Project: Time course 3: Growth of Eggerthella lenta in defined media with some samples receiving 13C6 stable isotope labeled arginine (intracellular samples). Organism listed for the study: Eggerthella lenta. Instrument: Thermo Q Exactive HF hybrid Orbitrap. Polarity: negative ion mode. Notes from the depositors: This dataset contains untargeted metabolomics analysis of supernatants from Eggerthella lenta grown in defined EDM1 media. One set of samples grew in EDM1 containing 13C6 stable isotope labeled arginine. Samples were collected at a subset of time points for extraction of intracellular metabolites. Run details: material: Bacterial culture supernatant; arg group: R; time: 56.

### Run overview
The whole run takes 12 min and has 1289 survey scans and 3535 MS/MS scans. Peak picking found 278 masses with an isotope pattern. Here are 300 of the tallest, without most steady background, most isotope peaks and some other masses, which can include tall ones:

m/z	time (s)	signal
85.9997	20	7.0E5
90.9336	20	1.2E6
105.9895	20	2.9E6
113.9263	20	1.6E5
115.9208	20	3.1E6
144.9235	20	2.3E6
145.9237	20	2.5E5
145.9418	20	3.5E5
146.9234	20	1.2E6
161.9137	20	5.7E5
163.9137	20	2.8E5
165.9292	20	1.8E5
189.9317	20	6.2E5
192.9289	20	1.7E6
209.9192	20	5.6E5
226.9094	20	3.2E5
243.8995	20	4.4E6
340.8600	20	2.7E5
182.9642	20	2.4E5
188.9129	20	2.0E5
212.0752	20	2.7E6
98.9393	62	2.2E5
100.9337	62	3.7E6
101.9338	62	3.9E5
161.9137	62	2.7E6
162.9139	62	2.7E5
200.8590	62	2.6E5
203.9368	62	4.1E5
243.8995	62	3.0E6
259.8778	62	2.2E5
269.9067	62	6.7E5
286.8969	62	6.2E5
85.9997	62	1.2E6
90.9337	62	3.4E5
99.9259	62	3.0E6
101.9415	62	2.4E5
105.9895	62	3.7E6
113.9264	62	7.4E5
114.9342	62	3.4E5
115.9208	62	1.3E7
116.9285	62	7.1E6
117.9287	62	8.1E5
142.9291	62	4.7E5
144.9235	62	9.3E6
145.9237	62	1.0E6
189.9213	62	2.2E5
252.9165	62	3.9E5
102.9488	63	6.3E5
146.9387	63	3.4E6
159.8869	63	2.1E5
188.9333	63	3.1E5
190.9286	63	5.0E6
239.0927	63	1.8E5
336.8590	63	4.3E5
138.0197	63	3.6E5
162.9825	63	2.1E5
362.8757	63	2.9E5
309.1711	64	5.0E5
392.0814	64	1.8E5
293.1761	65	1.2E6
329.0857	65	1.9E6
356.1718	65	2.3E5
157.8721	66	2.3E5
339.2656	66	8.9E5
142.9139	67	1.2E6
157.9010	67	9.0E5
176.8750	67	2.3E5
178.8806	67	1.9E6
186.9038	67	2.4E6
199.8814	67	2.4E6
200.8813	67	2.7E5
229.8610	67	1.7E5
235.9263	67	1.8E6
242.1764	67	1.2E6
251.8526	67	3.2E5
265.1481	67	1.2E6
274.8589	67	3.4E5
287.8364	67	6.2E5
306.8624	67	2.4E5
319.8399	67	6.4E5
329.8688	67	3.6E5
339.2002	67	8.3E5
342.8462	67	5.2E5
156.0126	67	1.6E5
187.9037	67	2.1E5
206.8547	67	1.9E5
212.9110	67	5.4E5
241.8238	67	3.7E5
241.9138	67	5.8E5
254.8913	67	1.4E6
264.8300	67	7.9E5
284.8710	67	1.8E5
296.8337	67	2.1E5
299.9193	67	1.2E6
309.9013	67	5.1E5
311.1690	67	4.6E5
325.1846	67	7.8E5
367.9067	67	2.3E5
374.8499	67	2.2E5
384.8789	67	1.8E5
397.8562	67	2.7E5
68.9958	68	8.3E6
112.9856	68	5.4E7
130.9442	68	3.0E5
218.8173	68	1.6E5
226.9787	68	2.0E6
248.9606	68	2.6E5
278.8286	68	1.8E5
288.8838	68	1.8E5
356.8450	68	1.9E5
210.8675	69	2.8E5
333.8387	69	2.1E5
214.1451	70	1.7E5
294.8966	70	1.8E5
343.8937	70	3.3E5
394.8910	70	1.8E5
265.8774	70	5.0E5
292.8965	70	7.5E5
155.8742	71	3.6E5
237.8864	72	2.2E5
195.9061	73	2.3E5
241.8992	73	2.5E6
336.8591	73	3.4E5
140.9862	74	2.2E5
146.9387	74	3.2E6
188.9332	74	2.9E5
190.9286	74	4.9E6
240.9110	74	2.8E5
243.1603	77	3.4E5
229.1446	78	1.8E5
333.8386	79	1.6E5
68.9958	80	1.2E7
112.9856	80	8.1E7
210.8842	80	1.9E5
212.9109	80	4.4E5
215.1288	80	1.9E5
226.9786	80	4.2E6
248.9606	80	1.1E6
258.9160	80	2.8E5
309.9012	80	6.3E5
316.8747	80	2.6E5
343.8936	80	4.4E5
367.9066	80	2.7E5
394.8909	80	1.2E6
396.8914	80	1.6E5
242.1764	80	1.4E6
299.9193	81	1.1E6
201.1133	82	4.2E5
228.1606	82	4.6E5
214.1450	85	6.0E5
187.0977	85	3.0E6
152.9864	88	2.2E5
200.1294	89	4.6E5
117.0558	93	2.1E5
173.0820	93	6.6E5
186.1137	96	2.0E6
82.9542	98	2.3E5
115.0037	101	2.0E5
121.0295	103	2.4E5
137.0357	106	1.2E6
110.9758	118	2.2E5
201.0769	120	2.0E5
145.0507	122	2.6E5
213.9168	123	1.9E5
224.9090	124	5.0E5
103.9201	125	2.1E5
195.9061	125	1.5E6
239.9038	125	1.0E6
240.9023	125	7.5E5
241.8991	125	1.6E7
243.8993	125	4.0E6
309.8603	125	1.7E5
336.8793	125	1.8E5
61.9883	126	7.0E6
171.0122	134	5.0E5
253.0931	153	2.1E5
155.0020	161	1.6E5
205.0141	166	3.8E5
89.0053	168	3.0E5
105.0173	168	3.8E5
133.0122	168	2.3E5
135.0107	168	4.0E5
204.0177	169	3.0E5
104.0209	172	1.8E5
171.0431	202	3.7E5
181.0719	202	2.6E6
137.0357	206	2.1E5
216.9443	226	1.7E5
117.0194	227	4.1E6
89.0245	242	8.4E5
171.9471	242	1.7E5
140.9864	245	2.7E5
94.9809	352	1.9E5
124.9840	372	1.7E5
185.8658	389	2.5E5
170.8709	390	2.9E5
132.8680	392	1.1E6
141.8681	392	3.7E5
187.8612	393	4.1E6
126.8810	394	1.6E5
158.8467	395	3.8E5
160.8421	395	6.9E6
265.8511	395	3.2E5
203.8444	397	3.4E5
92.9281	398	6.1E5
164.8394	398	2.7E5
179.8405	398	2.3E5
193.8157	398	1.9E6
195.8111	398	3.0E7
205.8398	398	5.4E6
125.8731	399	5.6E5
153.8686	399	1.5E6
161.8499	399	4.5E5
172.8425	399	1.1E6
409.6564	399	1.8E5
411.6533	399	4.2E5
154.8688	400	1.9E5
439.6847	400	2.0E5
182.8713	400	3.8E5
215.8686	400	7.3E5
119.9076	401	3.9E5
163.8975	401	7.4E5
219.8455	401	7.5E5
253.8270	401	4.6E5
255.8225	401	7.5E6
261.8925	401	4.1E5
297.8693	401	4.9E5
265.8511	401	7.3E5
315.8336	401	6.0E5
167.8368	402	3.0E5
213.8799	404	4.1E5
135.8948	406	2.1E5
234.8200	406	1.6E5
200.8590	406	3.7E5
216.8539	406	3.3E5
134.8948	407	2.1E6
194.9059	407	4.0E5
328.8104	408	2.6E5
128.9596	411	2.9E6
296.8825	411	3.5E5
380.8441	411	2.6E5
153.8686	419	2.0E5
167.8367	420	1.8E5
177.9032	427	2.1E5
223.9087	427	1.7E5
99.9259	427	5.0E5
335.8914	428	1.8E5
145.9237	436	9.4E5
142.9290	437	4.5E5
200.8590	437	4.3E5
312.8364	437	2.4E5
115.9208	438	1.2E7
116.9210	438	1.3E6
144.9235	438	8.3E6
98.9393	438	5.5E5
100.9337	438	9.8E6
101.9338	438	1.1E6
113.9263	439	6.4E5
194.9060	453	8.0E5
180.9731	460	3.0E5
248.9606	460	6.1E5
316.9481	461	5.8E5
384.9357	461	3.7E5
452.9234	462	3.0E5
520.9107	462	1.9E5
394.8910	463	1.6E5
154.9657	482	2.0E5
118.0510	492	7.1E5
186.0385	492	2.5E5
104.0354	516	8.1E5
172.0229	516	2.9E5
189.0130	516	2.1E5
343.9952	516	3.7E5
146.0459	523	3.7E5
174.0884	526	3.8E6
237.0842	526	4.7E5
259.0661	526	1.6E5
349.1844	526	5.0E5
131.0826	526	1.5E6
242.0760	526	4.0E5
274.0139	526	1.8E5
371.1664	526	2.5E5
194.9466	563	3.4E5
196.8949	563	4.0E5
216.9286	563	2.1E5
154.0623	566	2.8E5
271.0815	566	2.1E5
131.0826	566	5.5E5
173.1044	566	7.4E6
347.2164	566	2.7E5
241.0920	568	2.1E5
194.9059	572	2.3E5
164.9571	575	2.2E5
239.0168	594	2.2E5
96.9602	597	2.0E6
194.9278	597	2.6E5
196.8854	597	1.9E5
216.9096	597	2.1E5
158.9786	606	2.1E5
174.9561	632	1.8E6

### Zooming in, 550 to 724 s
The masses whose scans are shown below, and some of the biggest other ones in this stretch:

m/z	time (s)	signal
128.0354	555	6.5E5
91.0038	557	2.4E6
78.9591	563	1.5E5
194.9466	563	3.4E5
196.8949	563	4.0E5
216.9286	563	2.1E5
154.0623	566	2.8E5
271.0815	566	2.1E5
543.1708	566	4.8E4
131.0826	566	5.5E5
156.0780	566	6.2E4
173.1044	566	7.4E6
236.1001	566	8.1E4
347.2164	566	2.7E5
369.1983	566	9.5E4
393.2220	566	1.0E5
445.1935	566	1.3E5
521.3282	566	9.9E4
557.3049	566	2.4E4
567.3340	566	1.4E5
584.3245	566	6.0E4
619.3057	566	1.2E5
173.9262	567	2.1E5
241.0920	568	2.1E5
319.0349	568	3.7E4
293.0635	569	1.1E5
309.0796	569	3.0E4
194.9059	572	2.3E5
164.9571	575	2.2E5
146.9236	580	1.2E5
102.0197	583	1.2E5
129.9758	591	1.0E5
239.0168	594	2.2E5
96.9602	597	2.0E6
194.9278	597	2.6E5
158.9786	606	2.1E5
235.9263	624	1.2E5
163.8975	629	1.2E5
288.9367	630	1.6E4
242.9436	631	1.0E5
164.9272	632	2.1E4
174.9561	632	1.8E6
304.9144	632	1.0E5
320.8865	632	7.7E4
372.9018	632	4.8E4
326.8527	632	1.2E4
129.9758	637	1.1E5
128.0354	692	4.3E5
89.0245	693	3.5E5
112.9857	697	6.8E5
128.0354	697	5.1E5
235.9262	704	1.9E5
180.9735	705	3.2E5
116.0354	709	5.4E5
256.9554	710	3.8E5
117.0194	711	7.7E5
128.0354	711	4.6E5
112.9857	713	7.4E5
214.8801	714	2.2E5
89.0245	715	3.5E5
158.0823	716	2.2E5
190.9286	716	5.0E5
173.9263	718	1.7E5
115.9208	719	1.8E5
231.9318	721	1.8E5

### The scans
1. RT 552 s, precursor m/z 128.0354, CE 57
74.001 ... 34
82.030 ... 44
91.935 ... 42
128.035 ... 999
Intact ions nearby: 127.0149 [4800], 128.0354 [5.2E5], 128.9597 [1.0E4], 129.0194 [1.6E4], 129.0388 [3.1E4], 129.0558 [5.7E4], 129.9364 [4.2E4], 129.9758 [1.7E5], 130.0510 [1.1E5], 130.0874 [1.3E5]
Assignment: Composition C5H6NO3-; not identified further.

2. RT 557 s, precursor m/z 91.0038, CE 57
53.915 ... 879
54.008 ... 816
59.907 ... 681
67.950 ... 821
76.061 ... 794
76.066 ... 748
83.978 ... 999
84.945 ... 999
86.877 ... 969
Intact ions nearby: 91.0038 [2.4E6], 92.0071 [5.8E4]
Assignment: Likely inorganic or metal-containing ion.

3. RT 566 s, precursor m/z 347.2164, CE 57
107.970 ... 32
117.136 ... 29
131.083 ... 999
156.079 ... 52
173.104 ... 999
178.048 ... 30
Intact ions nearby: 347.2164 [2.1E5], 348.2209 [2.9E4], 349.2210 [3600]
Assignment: Composition C12H27N8O4-; not identified further.

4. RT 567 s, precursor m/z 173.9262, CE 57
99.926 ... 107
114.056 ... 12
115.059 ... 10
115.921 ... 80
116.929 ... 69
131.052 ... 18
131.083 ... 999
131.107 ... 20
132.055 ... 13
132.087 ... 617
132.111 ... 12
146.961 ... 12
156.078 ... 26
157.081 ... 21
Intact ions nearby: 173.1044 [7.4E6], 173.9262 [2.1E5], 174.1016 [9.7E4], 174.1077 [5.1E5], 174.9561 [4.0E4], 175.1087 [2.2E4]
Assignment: Likely metal adduct ion. This scan alone may not settle the call. The spectrum may be mixed.

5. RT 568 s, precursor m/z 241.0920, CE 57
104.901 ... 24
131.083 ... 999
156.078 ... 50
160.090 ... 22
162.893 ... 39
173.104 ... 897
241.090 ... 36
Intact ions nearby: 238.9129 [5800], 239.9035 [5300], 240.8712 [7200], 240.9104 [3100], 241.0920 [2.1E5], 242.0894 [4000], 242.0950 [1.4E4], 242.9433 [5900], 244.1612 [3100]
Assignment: Tentatively Arginine, NC(N)=NCCCC(N)C(=O)O (C6H14N4O2, [M-H+HCOONa]-). Another ion of the same compound would help confirm this.

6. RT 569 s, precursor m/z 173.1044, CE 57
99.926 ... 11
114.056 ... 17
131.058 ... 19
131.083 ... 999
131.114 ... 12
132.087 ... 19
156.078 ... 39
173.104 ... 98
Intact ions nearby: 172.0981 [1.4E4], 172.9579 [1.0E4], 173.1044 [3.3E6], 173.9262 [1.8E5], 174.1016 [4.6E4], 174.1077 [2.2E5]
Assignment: Appears at about the same time as scan 5, and together they fit one molecule, C6H14N4O2, as [M-H+HCOONa]- there and [M-H]- here. So this ion is probably C6H13N4O2-.

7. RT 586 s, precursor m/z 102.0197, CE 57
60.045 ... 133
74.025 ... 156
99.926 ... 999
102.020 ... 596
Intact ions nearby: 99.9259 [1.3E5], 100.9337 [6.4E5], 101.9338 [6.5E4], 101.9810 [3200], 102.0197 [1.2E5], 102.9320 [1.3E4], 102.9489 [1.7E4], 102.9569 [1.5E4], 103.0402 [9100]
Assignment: Mass differences fit CO to 74.025. Ion C3H4NO3-, likely [M-H]- of C3H5NO3; structure open.

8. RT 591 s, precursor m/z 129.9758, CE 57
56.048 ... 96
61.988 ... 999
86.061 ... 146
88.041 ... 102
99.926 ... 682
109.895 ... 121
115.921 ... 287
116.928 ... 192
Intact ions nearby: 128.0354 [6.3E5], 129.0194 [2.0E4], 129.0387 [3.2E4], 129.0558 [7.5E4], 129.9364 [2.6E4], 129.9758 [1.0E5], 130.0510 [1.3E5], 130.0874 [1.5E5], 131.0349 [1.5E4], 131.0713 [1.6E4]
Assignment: Unknown. The spectrum may be mixed.

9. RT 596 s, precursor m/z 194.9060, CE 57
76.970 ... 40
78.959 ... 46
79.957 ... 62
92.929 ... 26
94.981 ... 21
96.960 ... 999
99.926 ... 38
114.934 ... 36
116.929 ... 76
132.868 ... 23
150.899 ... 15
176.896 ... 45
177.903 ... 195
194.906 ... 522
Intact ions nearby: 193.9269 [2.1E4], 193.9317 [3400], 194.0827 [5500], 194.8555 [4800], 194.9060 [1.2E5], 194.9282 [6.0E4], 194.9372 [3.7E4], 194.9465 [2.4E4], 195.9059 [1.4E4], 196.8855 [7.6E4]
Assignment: Likely inorganic or metal-containing ion. The spectrum may be mixed.

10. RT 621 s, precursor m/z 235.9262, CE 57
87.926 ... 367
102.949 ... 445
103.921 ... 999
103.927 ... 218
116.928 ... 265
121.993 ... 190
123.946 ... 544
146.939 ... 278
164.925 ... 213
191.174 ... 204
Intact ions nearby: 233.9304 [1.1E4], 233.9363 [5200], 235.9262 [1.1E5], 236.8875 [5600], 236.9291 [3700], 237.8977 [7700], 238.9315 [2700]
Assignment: Likely inorganic or metal-containing ion.

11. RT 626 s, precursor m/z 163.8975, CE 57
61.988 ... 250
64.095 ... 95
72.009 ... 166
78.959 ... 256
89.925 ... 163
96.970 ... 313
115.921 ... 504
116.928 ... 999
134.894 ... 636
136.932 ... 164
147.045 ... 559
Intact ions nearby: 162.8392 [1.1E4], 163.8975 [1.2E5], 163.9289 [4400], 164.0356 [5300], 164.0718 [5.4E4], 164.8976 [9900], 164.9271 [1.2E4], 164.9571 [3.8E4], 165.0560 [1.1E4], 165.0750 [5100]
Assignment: Likely inorganic or metal-containing ion.

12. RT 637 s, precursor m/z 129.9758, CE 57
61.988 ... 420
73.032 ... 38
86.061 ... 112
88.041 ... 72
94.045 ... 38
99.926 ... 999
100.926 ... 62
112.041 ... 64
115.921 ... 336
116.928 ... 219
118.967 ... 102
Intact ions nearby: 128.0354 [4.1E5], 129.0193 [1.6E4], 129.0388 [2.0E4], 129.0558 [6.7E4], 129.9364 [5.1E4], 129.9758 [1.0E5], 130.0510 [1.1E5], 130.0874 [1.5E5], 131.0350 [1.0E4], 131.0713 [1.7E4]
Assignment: No confident match or formula. The spectrum may be mixed.

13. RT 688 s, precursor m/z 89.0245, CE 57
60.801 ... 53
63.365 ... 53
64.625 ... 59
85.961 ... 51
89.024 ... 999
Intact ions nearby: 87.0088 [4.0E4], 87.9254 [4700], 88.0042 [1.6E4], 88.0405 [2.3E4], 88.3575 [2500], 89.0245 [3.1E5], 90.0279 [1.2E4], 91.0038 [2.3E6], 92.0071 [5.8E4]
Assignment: Composition C3H5O3-; not identified further. This scan alone may not settle the call.

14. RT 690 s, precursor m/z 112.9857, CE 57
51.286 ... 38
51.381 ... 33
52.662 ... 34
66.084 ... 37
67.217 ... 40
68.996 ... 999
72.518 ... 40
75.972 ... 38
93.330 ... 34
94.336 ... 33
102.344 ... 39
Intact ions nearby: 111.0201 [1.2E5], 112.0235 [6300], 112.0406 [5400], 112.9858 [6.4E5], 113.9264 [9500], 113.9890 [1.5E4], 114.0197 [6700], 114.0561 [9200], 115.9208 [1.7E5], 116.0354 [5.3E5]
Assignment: Mass differences fit CO2 to 68.996. Likely Trifluoroacetic acid, O=C(O)C(F)(F)F (C2HF3O2, [M-H]-).
Ranked candidates for C2HF3O2 [M-H]-:
Trifluoroacetic acid, O=C(O)C(F)(F)F: 0.76
other: 0.24

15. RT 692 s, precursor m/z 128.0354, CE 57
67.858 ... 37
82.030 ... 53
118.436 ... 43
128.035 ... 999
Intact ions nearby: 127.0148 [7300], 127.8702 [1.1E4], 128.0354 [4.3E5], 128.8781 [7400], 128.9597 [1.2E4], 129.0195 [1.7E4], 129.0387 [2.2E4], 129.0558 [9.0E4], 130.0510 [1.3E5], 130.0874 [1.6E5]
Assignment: Mass differences fit CH2O2 to 82.030. Composition C5H6NO3-; not identified further. This scan alone may not settle the call.

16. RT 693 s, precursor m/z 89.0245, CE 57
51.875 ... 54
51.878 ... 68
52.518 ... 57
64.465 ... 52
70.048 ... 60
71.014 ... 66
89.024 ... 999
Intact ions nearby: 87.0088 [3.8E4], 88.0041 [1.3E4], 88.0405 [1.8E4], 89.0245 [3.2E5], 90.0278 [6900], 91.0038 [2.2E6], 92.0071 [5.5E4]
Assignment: Mass differences fit H2O to 71.014. Composition C3H5O3-; not identified further. This scan alone may not settle the call.

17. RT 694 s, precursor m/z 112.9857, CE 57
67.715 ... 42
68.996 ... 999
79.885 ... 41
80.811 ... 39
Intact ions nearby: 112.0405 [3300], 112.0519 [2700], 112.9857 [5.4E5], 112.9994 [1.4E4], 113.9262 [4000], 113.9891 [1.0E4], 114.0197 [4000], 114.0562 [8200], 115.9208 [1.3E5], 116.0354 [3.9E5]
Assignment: Mass differences fit CO2 to 68.996. Ion C2F3O2-, likely [M-H]- of C2HF3O2; structure open. This scan alone may not settle the call.
Ranked candidates for C2HF3O2 [M-H]-:
Trifluoroacetic acid, O=C(O)C(F)(F)F: 0.43
2,2-difluoro-2-hydroxyacetyl fluoride, O=C(F)C(O)(F)F: 0.05
3,3,4-trifluorodioxetane, FC1OOC1(F)F: 0.03
other: 0.49

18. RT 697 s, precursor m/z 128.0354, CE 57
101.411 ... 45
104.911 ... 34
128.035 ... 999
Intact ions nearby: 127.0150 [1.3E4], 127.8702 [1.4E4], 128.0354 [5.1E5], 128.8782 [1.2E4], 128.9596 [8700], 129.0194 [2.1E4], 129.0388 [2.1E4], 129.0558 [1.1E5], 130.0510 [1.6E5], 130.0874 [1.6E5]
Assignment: Composition C5H6NO3-; not identified further. This scan alone may not settle the call.

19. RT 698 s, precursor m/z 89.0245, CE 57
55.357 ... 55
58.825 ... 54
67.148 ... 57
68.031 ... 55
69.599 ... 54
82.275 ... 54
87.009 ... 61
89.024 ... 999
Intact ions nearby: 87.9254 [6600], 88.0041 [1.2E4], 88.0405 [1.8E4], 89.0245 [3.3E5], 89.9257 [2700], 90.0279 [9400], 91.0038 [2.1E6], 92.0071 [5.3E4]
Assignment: Composition C3H5O3-; not identified further. This scan alone may not settle the call.

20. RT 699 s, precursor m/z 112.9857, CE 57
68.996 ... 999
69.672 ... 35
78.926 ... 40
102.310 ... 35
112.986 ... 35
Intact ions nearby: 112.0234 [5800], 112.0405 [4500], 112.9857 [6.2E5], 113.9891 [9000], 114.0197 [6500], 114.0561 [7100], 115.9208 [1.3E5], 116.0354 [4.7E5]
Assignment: Mass differences fit CO2 to 68.996. Tentatively Trifluoroacetic acid, O=C(O)C(F)(F)F (C2HF3O2, [M-H]-). This scan alone may not settle the call.
Ranked candidates for C2HF3O2 [M-H]-:
Trifluoroacetic acid, O=C(O)C(F)(F)F: 0.64
2,2-difluoro-2-hydroxyacetyl fluoride, O=C(F)C(O)(F)F: 0.06
3,3,4-trifluorodioxetane, FC1OOC1(F)F: 0.03
other: 0.27

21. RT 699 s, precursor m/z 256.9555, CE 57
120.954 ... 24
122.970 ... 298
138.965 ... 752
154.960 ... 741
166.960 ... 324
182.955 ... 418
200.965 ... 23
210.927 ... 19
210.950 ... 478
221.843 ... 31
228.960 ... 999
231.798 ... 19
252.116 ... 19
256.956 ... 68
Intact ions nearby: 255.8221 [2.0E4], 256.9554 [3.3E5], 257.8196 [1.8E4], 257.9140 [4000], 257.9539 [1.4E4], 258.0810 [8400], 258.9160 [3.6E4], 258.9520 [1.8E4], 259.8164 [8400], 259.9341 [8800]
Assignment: Likely inorganic or metal-containing ion.

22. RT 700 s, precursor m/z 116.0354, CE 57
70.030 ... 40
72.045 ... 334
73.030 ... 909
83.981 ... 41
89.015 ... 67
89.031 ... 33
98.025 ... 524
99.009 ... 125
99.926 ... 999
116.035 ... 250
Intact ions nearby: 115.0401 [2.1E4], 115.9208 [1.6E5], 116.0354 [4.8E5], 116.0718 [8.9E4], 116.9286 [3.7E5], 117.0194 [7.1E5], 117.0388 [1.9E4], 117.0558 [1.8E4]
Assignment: Mass differences fit NH3 to 99.009, H2O to 98.025, HNCO to 73.030, CO2 to 72.045. Peaks explained: 98.025 C4H4NO2-, 73.030 C3H5O2-. Composition C4H6NO3-; not identified further.

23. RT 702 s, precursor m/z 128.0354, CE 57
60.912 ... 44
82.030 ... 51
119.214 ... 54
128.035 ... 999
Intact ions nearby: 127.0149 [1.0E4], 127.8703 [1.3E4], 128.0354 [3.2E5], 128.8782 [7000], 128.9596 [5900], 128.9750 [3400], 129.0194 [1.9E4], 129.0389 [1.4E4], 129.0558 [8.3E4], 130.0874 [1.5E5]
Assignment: Mass differences fit CH2O2 to 82.030. Composition C5H6NO3-; not identified further.

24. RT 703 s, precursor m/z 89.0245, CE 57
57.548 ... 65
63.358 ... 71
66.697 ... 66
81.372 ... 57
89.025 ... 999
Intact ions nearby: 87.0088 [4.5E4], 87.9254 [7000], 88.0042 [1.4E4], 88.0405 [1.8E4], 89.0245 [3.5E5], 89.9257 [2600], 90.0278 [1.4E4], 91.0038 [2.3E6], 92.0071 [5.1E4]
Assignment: Composition C3H5O3-; not identified further. This scan alone may not settle the call.

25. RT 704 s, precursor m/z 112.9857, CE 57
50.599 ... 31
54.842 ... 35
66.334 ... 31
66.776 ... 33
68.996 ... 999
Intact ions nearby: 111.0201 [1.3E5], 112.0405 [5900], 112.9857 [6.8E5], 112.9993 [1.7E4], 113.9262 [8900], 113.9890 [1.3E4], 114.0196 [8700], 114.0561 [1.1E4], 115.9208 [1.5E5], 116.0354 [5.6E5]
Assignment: Mass differences fit CO2 to 68.996. Tentatively Trifluoroacetic acid, O=C(O)C(F)(F)F (C2HF3O2, [M-H]-). This scan alone may not settle the call.
Ranked candidates for C2HF3O2 [M-H]-:
Trifluoroacetic acid, O=C(O)C(F)(F)F: 0.52
2,2-difluoro-2-hydroxyacetyl fluoride, O=C(F)C(O)(F)F: 0.05
3,3,4-trifluorodioxetane, FC1OOC1(F)F: 0.04
other: 0.39

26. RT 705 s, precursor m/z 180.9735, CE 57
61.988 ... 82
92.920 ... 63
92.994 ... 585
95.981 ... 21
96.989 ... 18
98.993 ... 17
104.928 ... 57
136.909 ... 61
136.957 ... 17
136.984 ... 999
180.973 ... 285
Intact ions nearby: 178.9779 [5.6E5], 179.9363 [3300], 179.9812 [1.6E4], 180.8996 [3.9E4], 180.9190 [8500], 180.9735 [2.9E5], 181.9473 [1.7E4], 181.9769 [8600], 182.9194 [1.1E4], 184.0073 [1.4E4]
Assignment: Likely inorganic or metal-containing ion.

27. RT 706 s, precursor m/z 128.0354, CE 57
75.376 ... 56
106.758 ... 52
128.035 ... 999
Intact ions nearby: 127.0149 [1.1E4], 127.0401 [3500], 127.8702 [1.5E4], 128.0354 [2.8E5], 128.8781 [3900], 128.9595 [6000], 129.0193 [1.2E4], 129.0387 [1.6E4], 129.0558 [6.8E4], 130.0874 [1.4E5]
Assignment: Composition C5H6NO3-; not identified further. This scan alone may not settle the call.

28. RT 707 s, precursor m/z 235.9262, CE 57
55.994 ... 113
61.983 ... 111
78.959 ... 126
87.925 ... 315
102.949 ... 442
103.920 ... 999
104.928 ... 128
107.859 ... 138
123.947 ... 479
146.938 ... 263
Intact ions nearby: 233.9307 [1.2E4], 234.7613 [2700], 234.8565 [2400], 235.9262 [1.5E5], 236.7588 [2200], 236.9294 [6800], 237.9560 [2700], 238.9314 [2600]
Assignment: Likely inorganic or metal-containing ion.

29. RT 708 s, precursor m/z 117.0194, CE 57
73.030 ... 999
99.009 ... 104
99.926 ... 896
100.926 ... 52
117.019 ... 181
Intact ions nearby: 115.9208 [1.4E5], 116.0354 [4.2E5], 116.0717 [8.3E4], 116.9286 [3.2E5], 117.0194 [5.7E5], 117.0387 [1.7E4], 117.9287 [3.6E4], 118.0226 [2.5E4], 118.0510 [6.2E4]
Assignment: Mass differences fit H2O to 99.009, CO2 to 73.030. Likely Succinic acid, O=C(O)CCC(=O)O (C4H6O4, [M-H]-).
Ranked candidates for C4H6O4 [M-H]-:
Succinic acid, O=C(O)CCC(=O)O: 0.75
other: 0.25

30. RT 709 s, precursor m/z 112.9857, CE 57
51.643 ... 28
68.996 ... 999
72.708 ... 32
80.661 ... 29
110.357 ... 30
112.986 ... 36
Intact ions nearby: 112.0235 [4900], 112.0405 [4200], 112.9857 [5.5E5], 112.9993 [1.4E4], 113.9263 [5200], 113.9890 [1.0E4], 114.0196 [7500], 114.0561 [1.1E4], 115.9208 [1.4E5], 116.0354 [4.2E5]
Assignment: Mass differences fit CO2 to 68.996. Tentatively Trifluoroacetic acid, O=C(O)C(F)(F)F (C2HF3O2, [M-H]-). Likely class: Carboxylic acids and derivatives. This scan alone may not settle the call.
Ranked candidates for C2HF3O2 [M-H]-:
Trifluoroacetic acid, O=C(O)C(F)(F)F: 0.61
2,2-difluoro-2-hydroxyacetyl fluoride, O=C(F)C(O)(F)F: 0.06
3,3,4-trifluorodioxetane, FC1OOC1(F)F: 0.04
other: 0.29

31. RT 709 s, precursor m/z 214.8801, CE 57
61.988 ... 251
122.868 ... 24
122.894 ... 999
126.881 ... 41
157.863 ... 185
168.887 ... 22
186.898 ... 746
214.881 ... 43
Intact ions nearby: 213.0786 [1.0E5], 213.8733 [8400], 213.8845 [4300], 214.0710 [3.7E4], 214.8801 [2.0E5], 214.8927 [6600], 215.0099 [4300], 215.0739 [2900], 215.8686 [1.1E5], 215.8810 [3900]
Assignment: Likely inorganic or metal-containing ion.

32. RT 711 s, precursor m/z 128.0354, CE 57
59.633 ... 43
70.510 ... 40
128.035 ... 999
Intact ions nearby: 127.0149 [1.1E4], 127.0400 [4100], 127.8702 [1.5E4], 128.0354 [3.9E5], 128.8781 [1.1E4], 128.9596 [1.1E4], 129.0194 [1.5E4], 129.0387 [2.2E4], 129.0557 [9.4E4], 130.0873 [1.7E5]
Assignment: Composition C5H6NO3-; not identified further. This scan alone may not settle the call.

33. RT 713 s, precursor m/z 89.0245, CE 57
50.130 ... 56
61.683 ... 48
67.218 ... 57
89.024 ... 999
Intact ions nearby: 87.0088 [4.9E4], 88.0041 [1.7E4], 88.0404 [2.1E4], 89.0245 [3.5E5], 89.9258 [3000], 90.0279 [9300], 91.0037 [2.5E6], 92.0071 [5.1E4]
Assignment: Composition C3H5O3-; not identified further. This scan alone may not settle the call.

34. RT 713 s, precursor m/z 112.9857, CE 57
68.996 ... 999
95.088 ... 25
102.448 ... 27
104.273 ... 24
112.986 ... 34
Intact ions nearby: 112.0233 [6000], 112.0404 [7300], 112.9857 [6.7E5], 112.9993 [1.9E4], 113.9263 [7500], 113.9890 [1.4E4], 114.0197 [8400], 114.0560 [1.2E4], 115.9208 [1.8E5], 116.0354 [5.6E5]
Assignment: Mass differences fit CO2 to 68.996. Likely Trifluoroacetic acid, O=C(O)C(F)(F)F (C2HF3O2, [M-H]-). This scan alone may not settle the call.
Ranked candidates for C2HF3O2 [M-H]-:
Trifluoroacetic acid, O=C(O)C(F)(F)F: 0.72
2,2-difluoro-2-hydroxyacetyl fluoride, O=C(F)C(O)(F)F: 0.03
other: 0.25

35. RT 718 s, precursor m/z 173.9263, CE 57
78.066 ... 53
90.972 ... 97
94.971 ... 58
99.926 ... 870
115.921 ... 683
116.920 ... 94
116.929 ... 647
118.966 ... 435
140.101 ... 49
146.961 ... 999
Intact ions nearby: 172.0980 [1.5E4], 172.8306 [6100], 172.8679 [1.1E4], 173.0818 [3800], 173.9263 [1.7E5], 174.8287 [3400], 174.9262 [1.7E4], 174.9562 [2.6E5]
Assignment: Likely inorganic or metal-containing ion.

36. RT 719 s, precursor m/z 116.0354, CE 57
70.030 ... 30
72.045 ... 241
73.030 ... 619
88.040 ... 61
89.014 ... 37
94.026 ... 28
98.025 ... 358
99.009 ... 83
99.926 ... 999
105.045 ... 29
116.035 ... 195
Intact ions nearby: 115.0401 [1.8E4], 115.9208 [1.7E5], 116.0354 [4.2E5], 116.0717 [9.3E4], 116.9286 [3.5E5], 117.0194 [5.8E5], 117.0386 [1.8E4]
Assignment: Mass differences fit H2O to 98.025, HNCO to 73.030, CO2 to 72.045. Composition C4H6NO3-; not identified further.

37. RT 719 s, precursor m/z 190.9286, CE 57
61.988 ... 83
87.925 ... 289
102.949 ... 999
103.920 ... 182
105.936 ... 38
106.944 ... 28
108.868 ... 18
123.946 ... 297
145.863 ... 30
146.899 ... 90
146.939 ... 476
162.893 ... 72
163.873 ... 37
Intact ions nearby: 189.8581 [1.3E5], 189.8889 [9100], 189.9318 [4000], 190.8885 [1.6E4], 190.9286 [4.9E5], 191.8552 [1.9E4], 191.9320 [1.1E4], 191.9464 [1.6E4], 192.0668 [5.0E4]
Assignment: Likely inorganic or metal-containing ion.

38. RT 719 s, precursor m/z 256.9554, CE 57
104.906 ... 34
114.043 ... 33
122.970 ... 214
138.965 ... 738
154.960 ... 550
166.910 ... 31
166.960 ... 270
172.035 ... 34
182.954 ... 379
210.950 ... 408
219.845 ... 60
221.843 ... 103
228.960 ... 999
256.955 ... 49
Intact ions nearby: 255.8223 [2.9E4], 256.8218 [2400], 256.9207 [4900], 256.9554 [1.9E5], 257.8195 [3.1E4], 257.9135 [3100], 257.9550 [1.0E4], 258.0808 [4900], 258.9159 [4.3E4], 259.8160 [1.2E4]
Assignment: Likely inorganic or metal-containing ion.

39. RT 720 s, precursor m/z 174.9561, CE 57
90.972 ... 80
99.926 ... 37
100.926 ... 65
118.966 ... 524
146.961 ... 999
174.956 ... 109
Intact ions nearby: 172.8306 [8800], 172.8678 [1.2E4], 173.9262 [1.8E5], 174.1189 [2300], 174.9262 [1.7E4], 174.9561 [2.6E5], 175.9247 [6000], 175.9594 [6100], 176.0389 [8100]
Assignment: Likely calcium adduct ion: CaC3H3O6-.

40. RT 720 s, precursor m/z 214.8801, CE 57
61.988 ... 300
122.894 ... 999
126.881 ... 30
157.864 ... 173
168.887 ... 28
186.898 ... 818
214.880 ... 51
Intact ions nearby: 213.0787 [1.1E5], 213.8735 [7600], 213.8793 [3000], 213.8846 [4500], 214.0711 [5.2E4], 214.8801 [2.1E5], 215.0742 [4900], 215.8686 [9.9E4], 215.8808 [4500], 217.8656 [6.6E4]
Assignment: Likely inorganic or metal-containing ion.

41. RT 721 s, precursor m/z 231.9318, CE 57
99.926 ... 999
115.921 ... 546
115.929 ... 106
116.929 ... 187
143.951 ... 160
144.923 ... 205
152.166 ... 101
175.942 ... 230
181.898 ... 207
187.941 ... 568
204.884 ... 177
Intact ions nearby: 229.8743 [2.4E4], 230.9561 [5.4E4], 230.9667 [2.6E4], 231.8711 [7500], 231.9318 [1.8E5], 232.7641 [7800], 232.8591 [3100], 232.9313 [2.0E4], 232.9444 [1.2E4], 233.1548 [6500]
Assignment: Likely inorganic or metal-containing ion.

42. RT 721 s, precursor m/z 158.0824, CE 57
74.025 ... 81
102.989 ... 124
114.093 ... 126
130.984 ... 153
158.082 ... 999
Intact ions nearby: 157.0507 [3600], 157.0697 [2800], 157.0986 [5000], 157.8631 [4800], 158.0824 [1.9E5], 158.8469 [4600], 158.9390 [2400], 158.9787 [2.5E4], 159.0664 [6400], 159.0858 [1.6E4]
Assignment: Mass differences fit CO2 to 114.093. Ion C7H12NO3-, likely [M-H]- of C7H13NO3; structure open.

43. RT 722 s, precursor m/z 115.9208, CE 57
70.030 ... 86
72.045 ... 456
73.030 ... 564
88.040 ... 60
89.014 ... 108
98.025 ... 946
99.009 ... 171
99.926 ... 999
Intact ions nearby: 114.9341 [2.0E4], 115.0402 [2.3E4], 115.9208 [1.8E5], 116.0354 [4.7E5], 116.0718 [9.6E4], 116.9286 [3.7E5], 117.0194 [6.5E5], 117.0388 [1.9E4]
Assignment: No annotation. The spectrum may be mixed.

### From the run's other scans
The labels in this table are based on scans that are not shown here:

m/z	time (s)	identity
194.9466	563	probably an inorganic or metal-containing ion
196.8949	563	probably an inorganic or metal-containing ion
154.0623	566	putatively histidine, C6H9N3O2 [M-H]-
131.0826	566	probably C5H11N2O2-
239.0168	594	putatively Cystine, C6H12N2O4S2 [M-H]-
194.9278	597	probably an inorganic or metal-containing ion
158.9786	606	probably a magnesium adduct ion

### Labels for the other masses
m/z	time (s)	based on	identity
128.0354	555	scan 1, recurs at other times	C5H6NO3- (perhaps background, or a peak's tail)
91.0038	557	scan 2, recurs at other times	probably an inorganic or metal-containing ion (perhaps background, or a peak's tail)
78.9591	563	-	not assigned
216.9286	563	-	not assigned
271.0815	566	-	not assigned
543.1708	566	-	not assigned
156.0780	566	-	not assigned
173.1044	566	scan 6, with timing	probably [M-H]- of the molecule that gives 241.0920 (tentatively Arginine)
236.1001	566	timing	probably [M+NO3]- of the molecule that gives 241.0920 (tentatively Arginine)
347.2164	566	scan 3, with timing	probably [2M-H]- of the molecule that gives 241.0920 (tentatively Arginine)
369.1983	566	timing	probably [2M+Na-2H]- of the molecule that gives 241.0920 (tentatively Arginine)
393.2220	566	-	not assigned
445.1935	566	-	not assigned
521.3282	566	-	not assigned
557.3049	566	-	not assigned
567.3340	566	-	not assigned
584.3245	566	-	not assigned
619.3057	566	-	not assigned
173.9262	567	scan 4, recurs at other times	probably a metal adduct ion (perhaps background, or a peak's tail)
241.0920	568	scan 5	tentatively Arginine, C6H14N4O2 [M-H+HCOONa]-
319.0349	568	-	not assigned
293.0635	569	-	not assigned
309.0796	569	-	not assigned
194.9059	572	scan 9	probably an inorganic or metal-containing ion
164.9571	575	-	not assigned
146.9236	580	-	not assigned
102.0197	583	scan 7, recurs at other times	probably C3H5NO3 [M-H]- (perhaps background, or a peak's tail)
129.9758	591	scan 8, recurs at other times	not assigned (perhaps background, or a peak's tail)
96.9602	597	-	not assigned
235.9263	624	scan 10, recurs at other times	probably an inorganic or metal-containing ion (perhaps background, or a peak's tail)
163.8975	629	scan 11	probably an inorganic or metal-containing ion
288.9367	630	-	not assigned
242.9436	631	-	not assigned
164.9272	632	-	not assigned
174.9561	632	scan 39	probably a calcium adduct ion
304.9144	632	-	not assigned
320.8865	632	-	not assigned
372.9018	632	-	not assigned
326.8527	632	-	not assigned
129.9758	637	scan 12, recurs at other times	not assigned (perhaps background, or a peak's tail)
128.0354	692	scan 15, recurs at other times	probably C5H6NO3- (perhaps background, or a peak's tail)
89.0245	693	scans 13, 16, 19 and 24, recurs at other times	probably C3H5O3- (perhaps background, or a peak's tail)
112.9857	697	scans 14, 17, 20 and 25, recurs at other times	likely Trifluoroacetic acid, C2HF3O2 [M-H]-, usually a lab contaminant (perhaps background, or a peak's tail)
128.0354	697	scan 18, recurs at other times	probably C5H6NO3- (perhaps background, or a peak's tail)
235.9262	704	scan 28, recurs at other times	probably an inorganic or metal-containing ion (perhaps background, or a peak's tail)
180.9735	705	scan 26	probably an inorganic or metal-containing ion
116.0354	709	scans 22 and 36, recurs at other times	C4H6NO3- (perhaps background, or a peak's tail)
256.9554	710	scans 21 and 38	probably an inorganic or metal-containing ion
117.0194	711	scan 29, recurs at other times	likely Succinic acid, C4H6O4 [M-H]- (perhaps background, or a peak's tail)
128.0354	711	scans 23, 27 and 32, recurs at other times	probably C5H6NO3- (perhaps background, or a peak's tail)
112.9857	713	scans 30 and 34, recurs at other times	likely Trifluoroacetic acid, C2HF3O2 [M-H]-, usually a lab contaminant (perhaps background, or a peak's tail)
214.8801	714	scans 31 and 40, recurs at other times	probably an inorganic or metal-containing ion (perhaps background, or a peak's tail)
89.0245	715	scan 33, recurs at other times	probably C3H5O3- (perhaps background, or a peak's tail)
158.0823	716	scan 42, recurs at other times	probably C7H13NO3 [M-H]- (perhaps background, or a peak's tail)
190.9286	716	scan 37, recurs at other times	probably an inorganic or metal-containing ion (perhaps background, or a peak's tail)
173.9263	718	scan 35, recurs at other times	probably an inorganic or metal-containing ion (perhaps background, or a peak's tail)
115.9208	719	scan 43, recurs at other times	not assigned (perhaps background, or a peak's tail)
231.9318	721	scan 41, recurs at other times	probably an inorganic or metal-containing ion (perhaps background, or a peak's tail)

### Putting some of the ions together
- At 568 s, 5 masses probably come from one molecule, tentatively Arginine (C6H14N4O2): 241.0920 [M-H+HCOONa]-, 173.1044 [M-H]-, 236.1001 [M+NO3]-, 347.2164 [2M-H]- and 369.1983 [2M+Na-2H]-.